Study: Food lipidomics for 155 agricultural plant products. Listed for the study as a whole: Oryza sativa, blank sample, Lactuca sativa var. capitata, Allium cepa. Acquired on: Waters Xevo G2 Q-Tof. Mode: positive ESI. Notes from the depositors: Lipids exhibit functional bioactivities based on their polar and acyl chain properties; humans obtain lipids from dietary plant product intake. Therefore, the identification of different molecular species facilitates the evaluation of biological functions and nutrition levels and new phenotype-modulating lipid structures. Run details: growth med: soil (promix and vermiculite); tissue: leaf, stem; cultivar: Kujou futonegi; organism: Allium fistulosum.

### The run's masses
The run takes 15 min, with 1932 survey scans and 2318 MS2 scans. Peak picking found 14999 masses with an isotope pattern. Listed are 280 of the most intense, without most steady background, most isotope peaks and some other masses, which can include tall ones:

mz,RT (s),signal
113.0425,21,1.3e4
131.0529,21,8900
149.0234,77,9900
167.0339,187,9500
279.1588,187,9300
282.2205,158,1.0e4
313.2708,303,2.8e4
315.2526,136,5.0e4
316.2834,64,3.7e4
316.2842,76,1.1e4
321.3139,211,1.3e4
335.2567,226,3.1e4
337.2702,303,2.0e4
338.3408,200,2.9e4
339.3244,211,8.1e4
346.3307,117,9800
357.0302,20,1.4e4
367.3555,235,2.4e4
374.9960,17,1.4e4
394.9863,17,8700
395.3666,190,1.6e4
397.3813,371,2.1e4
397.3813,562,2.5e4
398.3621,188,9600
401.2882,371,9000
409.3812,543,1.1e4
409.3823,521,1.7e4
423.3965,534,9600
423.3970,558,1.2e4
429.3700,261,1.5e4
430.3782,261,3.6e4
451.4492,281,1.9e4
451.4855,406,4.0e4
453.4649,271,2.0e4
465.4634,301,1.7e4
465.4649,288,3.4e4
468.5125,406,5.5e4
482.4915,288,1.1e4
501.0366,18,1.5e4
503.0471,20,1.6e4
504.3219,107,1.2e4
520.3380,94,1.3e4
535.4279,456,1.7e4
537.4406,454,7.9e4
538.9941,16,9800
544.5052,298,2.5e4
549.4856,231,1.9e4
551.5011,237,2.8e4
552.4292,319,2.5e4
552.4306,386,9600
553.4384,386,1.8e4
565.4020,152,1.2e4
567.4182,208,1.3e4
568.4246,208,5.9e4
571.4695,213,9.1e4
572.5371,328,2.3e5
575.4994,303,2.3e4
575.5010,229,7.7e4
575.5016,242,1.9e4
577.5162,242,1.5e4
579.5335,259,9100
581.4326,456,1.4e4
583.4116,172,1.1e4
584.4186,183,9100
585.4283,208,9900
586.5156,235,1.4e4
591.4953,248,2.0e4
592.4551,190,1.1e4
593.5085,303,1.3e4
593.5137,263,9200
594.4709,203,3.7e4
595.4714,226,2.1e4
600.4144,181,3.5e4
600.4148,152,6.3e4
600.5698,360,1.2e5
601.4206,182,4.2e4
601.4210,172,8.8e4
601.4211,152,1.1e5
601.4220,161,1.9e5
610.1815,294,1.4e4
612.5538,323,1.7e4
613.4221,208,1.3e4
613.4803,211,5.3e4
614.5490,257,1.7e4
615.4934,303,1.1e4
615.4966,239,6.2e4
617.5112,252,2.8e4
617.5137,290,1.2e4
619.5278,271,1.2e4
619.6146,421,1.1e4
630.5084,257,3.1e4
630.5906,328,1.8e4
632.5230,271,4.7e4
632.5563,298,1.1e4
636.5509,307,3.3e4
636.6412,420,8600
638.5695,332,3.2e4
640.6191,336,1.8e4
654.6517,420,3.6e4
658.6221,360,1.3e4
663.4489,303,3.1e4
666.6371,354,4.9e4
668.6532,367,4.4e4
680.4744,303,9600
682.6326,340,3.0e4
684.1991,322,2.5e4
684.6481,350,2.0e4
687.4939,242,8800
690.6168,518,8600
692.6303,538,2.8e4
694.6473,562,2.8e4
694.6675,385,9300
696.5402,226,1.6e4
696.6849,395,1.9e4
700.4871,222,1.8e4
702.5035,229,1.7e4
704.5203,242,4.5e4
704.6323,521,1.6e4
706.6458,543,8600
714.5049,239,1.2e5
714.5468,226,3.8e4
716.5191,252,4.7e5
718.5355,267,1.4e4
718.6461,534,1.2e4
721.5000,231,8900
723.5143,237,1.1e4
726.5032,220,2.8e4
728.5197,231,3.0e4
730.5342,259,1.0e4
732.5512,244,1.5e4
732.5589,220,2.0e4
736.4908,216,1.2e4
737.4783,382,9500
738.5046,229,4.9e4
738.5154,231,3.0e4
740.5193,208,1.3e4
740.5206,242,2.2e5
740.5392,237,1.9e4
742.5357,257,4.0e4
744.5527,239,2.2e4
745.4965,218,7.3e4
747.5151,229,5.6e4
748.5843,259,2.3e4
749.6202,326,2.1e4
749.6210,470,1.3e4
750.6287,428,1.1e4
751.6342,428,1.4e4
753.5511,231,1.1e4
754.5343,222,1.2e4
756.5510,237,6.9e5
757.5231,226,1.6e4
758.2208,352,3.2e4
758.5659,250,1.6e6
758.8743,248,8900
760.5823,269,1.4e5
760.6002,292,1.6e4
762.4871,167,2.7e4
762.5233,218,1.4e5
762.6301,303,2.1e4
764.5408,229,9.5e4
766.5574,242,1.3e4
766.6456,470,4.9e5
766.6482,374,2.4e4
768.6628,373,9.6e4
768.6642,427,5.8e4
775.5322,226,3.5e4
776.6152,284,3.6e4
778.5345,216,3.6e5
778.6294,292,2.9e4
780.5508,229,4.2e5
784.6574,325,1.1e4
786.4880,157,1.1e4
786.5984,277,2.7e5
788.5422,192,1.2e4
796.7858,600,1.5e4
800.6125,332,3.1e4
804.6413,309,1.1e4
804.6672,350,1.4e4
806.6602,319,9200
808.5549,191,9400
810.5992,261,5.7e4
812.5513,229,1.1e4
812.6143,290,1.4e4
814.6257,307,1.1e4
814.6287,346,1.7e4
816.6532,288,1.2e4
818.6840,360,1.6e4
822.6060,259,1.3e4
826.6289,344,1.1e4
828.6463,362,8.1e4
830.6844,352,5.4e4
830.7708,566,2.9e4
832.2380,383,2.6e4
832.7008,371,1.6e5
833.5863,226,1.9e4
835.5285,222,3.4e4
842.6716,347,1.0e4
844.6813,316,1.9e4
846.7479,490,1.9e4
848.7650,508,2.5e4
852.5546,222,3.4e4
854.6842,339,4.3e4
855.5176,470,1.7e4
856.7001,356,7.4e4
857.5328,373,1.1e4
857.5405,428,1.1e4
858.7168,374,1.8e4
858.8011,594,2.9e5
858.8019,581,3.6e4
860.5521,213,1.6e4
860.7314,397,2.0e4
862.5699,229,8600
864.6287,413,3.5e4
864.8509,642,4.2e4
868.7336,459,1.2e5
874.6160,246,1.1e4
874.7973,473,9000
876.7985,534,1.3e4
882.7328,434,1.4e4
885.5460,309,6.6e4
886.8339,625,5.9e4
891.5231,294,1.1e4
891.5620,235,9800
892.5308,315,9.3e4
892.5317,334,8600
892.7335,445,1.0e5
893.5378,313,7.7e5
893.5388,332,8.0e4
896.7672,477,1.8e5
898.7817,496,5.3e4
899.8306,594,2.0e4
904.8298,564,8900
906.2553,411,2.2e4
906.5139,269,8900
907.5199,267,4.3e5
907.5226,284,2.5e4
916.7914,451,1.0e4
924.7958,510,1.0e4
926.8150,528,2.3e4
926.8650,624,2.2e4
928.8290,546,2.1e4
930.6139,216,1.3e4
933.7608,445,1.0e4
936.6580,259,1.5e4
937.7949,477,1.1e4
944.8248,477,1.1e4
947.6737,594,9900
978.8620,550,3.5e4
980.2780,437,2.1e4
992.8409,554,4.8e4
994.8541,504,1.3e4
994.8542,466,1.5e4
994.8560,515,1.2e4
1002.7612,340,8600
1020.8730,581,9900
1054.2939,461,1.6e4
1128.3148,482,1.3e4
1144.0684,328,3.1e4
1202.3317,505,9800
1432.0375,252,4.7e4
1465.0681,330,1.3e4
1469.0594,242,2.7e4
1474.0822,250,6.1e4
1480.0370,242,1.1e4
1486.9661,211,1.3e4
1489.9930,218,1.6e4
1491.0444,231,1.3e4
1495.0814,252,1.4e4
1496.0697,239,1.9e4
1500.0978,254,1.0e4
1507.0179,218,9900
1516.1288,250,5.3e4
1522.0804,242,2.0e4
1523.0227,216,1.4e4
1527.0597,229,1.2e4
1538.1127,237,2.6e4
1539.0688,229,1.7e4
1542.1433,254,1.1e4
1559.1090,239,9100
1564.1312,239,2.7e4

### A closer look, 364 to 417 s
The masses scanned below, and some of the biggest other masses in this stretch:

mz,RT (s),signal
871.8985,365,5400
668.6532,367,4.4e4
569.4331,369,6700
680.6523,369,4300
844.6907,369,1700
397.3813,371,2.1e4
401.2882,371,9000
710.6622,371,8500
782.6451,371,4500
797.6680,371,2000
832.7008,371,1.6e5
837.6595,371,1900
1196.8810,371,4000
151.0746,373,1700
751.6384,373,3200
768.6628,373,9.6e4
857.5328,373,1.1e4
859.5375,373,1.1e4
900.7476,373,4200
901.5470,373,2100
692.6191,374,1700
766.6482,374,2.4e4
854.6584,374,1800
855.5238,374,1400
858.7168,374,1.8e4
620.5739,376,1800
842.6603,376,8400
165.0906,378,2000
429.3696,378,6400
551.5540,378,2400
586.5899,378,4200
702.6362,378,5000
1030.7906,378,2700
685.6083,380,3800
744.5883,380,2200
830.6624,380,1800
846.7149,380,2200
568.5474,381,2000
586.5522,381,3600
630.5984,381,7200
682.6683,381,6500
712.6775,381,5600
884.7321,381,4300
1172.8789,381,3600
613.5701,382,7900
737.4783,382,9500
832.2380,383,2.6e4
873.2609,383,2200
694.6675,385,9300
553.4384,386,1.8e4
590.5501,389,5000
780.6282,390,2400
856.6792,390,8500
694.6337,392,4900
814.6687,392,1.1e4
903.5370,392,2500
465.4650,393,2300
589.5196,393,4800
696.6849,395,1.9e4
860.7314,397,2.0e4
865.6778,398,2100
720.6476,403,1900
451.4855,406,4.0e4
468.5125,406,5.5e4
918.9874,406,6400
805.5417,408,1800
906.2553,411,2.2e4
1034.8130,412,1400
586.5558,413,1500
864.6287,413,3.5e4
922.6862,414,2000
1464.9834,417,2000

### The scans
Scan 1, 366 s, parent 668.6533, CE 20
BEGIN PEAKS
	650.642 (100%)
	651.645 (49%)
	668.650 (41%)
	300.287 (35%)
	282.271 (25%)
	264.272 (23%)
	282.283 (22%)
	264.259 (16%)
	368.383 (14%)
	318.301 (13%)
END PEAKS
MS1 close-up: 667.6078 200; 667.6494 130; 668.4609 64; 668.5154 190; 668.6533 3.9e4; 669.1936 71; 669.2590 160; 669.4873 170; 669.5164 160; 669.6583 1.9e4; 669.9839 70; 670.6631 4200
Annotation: The ion is C42H86NO4+. This scan alone may not settle the call.

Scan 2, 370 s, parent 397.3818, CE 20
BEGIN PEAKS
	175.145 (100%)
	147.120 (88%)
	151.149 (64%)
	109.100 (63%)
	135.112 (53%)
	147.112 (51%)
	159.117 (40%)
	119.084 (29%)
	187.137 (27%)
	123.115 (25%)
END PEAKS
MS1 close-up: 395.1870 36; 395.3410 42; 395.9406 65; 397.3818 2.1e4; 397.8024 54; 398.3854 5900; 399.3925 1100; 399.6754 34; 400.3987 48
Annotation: Ion formula probably C29H49+. May be an in-source fragment. Some main peaks are unassigned, so the spectrum may be mixed.

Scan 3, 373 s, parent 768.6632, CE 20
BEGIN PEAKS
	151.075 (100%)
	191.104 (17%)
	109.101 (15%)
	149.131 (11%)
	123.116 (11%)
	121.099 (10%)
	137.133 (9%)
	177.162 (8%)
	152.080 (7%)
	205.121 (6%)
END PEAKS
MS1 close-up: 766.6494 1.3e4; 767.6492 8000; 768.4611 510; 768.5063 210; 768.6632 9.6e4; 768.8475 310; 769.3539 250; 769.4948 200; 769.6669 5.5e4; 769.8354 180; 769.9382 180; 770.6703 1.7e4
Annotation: Ion formula probably C53H86NO2+. This scan alone may not settle the call.
Peak assignments:
- 205.121 C13H17O2+
- 151.075 C9H11O2+
- 137.133 C10H17+
- 109.101 C8H13+

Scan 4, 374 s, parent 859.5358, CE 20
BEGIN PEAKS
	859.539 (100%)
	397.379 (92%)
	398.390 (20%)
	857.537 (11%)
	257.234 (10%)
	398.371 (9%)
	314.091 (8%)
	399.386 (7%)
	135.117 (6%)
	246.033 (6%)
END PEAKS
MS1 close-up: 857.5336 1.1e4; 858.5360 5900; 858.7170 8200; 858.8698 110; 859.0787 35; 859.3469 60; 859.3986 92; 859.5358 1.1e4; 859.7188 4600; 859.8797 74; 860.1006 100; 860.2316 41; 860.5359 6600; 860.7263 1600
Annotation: No confident formula. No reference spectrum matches.

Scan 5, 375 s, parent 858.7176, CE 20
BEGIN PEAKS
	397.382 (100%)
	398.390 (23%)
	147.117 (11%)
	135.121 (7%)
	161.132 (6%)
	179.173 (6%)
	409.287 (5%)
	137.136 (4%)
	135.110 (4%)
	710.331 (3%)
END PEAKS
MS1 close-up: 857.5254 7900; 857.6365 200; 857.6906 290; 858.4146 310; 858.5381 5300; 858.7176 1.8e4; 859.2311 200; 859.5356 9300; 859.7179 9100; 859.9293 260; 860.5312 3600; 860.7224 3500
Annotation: [M+NH4]+ of C53H92O7: Sitoindoside II, CCCCCCCCC=CCCCCCCCC(=O)OCC1OC(OC2CCC3(C)C(=CCC4C3CCC3(C)C(C(C)CCC(CC)C(C)C)CCC43)C2)C(O)C(O)C1O, or an isomer much like it.
Possible structures for C53H92O7 [M+NH4]+ (probability):
- Sitoindoside II, CCCCCCCCC=CCCCCCCCC(=O)OCC1OC(OC2CCC3(C)C(=CCC4C3CCC3(C)C(C(C)CCC(CC)C(C)C)CCC43)C2)C(O)C(O)C1O: 0.39
- not listed: 0.61
Peak assignments:
- 409.287 C31H37+
- 398.390 C29H50+•
- 397.382 C29H49+
- 161.132 C12H17+
- 147.117 C11H15+

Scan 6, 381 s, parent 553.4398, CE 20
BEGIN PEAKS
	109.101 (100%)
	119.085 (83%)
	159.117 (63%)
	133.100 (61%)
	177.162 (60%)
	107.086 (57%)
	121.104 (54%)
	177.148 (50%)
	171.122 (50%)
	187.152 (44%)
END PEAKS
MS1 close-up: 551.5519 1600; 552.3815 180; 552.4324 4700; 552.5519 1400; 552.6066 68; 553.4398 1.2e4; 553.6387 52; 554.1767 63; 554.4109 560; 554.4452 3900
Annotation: Ion formula probably C40H57O+. This scan alone may not settle the call. Some main peaks are unassigned, so the spectrum may be mixed.

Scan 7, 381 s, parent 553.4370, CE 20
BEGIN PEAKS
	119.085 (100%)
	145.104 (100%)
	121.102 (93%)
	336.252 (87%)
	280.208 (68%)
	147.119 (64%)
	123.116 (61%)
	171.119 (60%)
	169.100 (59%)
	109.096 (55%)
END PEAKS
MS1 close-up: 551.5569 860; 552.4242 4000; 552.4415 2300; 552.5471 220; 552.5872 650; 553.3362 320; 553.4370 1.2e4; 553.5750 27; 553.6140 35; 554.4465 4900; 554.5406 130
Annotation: Ion formula probably C40H57O+. This scan alone may not settle the call. Some main peaks are unassigned, so the spectrum may be mixed.

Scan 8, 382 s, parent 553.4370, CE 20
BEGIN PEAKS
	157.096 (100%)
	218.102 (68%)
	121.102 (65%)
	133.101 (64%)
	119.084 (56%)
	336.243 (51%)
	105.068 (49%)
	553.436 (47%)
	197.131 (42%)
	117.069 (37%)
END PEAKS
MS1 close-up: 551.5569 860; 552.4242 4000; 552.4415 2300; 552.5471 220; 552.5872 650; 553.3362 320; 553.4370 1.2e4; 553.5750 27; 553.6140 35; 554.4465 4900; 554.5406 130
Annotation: Ion formula probably C40H57O+. Some main peaks are unassigned, so the spectrum may be mixed.

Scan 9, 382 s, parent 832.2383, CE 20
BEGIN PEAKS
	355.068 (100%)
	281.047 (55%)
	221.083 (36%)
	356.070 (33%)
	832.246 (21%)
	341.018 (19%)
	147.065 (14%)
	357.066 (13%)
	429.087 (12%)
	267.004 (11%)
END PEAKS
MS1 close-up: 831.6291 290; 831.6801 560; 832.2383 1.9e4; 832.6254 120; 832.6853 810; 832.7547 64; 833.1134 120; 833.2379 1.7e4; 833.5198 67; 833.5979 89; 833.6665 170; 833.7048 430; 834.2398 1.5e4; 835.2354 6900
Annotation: Reads as siloxane background ion.

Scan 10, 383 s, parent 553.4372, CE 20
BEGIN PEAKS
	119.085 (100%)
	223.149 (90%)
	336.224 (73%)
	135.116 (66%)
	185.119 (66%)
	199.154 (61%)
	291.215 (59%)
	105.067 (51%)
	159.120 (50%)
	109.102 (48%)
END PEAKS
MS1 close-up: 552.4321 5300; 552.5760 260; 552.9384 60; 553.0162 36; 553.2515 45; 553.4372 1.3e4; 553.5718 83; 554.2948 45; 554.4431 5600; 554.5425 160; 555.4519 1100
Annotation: Tentatively beta-Cryptoxanthin, CC(C=CC=C(C)C=CC1=C(C)CCCC1(C)C)=CC=CC=C(C)C=CC=C(C)C=CC1=C(C)CC(O)CC1(C)C or a related isomer (C40H56O, [M+H]+). Some main peaks are unassigned, so the spectrum may be mixed.

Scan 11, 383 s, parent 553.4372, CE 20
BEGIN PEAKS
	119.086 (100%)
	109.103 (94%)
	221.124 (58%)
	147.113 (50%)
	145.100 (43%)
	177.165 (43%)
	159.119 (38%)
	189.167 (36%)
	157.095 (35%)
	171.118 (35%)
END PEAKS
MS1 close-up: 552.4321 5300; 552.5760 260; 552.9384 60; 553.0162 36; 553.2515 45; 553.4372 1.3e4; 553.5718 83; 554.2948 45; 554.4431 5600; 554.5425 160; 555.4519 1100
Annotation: The ion is C40H57O+. This scan alone may not settle the call. Some main peaks are unassigned, so the spectrum may be mixed.

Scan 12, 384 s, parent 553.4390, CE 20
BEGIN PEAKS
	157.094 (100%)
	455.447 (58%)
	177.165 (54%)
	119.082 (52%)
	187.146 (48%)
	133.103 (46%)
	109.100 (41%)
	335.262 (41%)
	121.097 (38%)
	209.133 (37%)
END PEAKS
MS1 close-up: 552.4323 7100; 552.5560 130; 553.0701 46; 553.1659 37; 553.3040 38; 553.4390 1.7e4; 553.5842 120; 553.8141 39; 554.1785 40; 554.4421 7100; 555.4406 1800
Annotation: Ion formula probably C40H57O+. This scan alone may not settle the call. Some main peaks are unassigned, so the spectrum may be mixed.

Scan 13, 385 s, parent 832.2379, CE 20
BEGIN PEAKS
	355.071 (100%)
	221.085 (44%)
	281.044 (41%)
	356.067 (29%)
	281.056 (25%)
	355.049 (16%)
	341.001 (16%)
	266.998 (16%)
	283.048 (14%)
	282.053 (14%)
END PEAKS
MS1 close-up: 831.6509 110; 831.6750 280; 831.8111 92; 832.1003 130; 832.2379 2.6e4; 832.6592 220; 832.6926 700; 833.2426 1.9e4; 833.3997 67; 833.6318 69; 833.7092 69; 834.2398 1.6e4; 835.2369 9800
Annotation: Reads as siloxane background ion.

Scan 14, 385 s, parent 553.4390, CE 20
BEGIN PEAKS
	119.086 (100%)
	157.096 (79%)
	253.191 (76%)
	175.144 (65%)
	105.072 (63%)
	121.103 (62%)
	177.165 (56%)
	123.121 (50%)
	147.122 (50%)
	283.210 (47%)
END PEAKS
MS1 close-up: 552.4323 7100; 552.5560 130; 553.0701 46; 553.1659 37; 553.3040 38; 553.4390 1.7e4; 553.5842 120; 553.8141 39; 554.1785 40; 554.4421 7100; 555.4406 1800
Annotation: The ion is C40H57O+. This scan alone may not settle the call. Some main peaks are unassigned, so the spectrum may be mixed.

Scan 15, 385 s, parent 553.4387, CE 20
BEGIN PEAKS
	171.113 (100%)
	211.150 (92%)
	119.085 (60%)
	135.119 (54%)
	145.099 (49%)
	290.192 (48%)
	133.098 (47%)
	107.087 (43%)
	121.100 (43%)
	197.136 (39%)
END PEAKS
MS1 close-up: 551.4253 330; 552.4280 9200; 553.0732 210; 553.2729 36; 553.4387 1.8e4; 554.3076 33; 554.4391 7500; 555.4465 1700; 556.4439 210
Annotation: The ion is C40H57O+. Some main peaks are unassigned, so the spectrum may be mixed.

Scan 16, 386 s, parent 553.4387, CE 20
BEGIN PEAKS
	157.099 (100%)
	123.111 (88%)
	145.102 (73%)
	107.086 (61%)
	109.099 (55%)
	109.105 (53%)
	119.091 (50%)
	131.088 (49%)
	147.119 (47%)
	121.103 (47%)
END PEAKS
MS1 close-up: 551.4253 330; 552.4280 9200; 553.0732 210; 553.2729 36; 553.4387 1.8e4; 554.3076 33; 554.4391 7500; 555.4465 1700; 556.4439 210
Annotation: Ion formula probably C40H57O+. Some main peaks are unassigned, so the spectrum may be mixed.

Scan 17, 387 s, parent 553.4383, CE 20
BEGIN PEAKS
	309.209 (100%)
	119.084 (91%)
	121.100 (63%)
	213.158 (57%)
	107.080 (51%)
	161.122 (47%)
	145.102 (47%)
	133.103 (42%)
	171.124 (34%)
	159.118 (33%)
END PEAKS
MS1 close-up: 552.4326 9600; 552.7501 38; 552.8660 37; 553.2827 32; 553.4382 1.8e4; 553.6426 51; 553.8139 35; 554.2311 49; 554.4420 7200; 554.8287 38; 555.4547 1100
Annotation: The ion is C40H57O+. This scan alone may not settle the call. Some main peaks are unassigned, so the spectrum may be mixed.

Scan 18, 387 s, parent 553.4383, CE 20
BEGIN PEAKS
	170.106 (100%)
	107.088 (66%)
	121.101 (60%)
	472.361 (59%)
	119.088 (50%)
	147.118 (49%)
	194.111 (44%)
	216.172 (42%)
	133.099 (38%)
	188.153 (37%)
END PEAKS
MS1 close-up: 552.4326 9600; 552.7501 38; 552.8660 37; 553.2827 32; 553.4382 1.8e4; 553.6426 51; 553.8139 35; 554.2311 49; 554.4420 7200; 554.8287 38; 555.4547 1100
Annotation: Ion formula probably C40H57O+. This scan alone may not settle the call. Some main peaks are unassigned, so the spectrum may be mixed.

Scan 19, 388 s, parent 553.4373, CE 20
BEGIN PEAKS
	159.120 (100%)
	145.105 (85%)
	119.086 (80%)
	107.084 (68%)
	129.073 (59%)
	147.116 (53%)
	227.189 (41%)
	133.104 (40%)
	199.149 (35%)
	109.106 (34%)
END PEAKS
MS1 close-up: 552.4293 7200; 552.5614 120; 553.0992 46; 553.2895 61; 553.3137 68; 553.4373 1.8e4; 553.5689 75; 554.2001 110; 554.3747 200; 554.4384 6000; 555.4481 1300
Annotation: The ion is C40H57O+. This scan alone may not settle the call. Some main peaks are unassigned, so the spectrum may be mixed.

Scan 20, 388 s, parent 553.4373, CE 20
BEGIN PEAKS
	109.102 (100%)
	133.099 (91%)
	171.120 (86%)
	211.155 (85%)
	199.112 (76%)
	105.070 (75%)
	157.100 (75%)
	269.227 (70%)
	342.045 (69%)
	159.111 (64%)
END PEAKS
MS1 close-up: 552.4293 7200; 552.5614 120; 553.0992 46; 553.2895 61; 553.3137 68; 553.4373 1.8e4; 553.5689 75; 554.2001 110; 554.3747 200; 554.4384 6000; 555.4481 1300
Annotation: The ion is C40H57O+. This scan alone may not settle the call. Some main peaks are unassigned, so the spectrum may be mixed.

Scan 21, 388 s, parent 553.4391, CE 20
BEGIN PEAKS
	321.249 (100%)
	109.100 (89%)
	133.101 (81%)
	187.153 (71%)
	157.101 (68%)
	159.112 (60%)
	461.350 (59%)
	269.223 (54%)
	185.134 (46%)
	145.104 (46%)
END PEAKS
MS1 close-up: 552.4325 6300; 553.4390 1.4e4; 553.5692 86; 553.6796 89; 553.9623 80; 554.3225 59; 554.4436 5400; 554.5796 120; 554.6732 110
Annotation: Ion formula probably C40H57O+. This scan alone may not settle the call. Some main peaks are unassigned, so the spectrum may be mixed.

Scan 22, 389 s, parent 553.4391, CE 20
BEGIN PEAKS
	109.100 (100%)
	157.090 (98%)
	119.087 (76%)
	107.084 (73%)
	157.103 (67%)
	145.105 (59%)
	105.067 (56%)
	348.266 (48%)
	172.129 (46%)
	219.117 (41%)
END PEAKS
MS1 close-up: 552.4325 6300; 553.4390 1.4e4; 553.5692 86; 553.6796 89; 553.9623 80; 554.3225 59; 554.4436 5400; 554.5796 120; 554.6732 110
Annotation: Ion formula probably C40H57O+. Some main peaks are unassigned, so the spectrum may be mixed.

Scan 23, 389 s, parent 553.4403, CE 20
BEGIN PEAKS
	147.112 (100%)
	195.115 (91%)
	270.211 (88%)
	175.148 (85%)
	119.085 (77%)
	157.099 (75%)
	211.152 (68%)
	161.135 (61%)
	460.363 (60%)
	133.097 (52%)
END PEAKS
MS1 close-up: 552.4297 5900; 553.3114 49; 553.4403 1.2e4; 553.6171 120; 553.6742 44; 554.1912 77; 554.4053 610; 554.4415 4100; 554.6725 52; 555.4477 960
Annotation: Ion formula probably C40H57O+. This scan alone may not settle the call. Some main peaks are unassigned, so the spectrum may be mixed.

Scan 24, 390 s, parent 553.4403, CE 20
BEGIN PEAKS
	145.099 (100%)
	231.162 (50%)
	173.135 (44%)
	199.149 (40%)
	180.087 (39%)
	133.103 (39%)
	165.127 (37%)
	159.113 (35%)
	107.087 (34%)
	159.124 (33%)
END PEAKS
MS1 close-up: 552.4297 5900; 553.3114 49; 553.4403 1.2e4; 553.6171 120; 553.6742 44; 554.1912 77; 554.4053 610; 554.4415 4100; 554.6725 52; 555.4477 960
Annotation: Ion formula probably C40H57O+. This scan alone may not settle the call. Some main peaks are unassigned, so the spectrum may be mixed.

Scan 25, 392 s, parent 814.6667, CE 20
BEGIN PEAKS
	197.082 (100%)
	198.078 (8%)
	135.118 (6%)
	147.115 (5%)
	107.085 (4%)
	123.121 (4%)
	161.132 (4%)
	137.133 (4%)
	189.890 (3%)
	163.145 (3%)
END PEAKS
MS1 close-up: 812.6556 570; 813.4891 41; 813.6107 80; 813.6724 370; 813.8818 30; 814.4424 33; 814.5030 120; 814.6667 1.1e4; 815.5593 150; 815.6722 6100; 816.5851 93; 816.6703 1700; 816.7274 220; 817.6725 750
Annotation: Ion formula probably C54H88NO4+.
Possible structures for C54H84O4 [M+NH4]+ (probability):
- ubiquinol-9, COc1c(O)c(C)c(CC=C(C)CCC=C(C)CCC=C(C)CCC=C(C)CCC=C(C)CCC=C(C)CCC=C(C)CCC=C(C)CCC=C(C)C)c(O)c1OC: 0.19
- not listed: 0.81
Peak assignments:
- 197.082 C10H13O4+

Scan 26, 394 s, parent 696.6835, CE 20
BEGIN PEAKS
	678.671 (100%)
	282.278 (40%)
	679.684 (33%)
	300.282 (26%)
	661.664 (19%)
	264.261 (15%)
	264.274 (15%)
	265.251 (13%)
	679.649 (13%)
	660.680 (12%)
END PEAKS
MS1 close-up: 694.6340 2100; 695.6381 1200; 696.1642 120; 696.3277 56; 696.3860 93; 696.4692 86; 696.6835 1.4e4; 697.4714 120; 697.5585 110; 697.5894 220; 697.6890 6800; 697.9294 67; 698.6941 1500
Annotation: Tentatively the lipid Cer 44:0;O3 (C44H89NO4, [M+H]+).
Peak assignments:
- 678.671 C44H88NO3+ (H2O lost)
- 300.282 C22H36+•
- 282.278 C18H36NO+

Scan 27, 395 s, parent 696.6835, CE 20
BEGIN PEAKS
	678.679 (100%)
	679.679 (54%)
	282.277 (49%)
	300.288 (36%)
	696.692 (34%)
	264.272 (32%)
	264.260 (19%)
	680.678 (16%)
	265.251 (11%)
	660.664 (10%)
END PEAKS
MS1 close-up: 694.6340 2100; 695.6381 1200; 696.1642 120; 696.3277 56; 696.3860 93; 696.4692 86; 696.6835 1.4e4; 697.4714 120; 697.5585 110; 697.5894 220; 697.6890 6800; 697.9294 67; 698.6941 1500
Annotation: Ion C44H90NO4+, likely [M+H]+ of C44H89NO4; structure open. This scan alone may not settle the call.
Peak assignments:
- 696.692 C44H90NO4+ (precursor)
- 678.679 C44H88NO3+ (H2O lost)
- 660.664 C44H86NO2+ (2 H2O lost)
- 300.288 C18H38NO2+
- 265.251 C18H33O+

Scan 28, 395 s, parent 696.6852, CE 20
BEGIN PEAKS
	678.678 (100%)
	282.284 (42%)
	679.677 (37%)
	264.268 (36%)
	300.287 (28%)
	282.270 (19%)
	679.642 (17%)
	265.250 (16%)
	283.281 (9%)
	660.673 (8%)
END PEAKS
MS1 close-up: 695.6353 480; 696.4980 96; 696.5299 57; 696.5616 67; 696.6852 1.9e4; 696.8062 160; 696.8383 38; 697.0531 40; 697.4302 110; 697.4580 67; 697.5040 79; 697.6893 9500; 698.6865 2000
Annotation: Ion formula probably C44H90NO4+. This scan alone may not settle the call.

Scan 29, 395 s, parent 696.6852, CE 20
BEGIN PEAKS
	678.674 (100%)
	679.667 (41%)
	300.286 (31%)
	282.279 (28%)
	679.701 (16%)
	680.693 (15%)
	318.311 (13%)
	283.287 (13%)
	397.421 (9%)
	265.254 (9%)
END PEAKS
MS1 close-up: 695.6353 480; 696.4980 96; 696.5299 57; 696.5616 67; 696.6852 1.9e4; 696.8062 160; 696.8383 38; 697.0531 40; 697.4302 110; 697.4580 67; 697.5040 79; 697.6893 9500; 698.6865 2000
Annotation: Ion C44H90NO4+, likely [M+H]+ of C44H89NO4; structure open. Likely class: Sphingolipids.
Peak assignments:
- 678.674 C44H88NO3+ (H2O lost)
- 282.279 C18H36NO+
- 265.254 C18H33O+

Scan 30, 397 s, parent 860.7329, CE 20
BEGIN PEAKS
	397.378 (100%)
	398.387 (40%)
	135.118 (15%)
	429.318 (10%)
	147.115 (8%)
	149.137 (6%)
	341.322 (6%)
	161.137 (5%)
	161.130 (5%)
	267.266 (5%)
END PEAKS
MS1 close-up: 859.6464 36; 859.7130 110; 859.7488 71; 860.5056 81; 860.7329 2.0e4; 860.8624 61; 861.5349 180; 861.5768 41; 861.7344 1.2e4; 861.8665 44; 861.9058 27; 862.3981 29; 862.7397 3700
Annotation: The ion is C53H98NO7+. This scan alone may not settle the call. Some main peaks are unassigned, so the spectrum may be mixed.

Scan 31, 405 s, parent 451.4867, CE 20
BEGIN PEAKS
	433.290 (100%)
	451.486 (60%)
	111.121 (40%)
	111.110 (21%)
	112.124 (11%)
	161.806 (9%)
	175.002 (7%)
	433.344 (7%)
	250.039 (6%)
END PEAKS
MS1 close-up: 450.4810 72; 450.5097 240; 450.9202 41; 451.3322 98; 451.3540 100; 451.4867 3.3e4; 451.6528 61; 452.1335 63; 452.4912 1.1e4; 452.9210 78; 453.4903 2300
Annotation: Ion formula probably C31H63O+. This ion alone may not settle the call.

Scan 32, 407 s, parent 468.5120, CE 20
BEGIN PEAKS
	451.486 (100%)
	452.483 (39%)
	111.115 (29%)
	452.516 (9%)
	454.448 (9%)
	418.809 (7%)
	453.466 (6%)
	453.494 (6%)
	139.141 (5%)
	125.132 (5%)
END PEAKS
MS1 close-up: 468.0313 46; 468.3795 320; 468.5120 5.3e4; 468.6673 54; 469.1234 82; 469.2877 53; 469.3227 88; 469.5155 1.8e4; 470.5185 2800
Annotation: Comes out with scan 31, and the two masses fit one molecule, C31H62O, as [M+H]+ there and [M+NH4]+ here. The ion is then C31H66NO+.
Peak assignments:
- 452.483 C30H62NO+ (CH4 lost)
- 451.486 C31H63O+ (NH3 lost)
- 125.132 C9H17+

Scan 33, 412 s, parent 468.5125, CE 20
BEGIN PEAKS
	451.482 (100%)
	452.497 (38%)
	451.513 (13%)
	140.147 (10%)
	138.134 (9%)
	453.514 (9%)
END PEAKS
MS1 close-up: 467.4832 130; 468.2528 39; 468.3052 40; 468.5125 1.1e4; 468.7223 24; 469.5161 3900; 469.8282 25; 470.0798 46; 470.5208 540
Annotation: Elutes with scan 31, and together they fit one molecule, C31H62O, as [M+H]+ there and [M+NH4]+ here. So this ion is probably C31H66NO+.

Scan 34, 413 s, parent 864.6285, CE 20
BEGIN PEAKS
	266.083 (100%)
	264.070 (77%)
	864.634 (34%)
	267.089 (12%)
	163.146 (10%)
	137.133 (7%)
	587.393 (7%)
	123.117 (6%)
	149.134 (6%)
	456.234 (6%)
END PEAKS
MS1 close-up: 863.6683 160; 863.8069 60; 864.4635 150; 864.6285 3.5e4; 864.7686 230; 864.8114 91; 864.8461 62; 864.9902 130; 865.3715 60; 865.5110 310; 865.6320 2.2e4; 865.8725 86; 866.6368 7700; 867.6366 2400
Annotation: Small ions: 137.133 C10H17+, 123.117 C9H15+. No confident formula. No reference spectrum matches.

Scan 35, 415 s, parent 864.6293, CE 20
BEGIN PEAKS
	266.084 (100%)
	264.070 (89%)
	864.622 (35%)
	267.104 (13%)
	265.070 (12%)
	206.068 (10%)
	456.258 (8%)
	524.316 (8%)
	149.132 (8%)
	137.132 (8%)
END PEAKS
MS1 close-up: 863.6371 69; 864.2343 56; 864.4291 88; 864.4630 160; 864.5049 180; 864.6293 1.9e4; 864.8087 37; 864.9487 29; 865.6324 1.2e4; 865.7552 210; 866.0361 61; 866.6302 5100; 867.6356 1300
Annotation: Small ions: 149.132 C11H17+, 137.132 C10H17+. No confident formula. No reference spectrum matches.

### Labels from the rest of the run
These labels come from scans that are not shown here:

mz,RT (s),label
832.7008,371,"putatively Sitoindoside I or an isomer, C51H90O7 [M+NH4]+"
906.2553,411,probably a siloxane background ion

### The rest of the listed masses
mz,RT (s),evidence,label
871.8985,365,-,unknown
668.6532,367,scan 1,probably C42H86NO4+
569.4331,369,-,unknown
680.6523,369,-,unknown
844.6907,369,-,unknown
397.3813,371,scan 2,tentatively C29H49+ (the spectrum may be mixed)
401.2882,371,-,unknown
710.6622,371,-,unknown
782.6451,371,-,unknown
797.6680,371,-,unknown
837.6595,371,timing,probably [M+Na]+ of the molecule that gives 832.7008 (putatively Sitoindoside I or an isomer)
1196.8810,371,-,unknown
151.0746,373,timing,probably an in-source fragment of the molecule that gives 768.6628 (tentatively C53H86NO2+)
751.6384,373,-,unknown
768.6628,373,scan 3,tentatively C53H86NO2+
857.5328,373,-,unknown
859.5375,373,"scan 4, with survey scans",probably an isotope peak of 857.5328
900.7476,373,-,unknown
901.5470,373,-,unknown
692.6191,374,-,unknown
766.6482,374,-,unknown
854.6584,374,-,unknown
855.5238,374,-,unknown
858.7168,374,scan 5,"Sitoindoside II or an isomer, C53H92O7 [M+NH4]+"
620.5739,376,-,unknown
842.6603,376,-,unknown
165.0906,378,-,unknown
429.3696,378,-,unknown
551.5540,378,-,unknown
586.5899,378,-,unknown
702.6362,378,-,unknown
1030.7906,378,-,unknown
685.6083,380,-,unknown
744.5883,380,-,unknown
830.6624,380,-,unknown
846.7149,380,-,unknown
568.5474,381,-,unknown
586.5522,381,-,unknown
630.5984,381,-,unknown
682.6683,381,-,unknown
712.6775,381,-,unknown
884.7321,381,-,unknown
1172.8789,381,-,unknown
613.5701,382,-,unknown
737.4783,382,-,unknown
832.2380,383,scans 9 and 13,probably a siloxane background ion
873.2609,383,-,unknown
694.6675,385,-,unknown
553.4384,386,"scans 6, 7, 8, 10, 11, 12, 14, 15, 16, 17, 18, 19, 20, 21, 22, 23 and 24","tentatively beta-Cryptoxanthin or an isomer, C40H56O [M+H]+ (the spectrum may be mixed)"
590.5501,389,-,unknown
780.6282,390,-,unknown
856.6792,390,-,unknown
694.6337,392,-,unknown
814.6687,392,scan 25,tentatively C54H88NO4+
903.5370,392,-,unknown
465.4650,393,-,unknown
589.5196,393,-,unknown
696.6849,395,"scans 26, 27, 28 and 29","tentatively Cer 44:0;O3, C44H89NO4 [M+H]+"
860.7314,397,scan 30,probably C53H98NO7+ (the spectrum may be mixed)
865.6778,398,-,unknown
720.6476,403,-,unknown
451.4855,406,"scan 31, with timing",probably [M+H]+ of the molecule that gives 468.5125 (C31H62O)
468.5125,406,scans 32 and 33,"probably C31H66NO+, which with 451.4855 and 918.9874 fits [M+NH4]+ of C31H62O"
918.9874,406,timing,probably [2M+NH4]+ of the molecule that gives 468.5125 (C31H62O)
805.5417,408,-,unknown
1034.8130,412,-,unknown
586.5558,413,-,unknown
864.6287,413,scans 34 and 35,unknown
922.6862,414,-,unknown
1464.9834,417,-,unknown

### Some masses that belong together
- At 371 s, 2 masses probably come from one molecule, putatively Sitoindoside I or an isomer (C51H90O7): 832.7008 [M+NH4]+ and 837.6595 [M+Na]+.
- At 406 s, 3 masses probably come from one molecule, C31H62O: 468.5125 [M+NH4]+, 451.4855 [M+H]+ and 918.9874 [2M+NH4]+.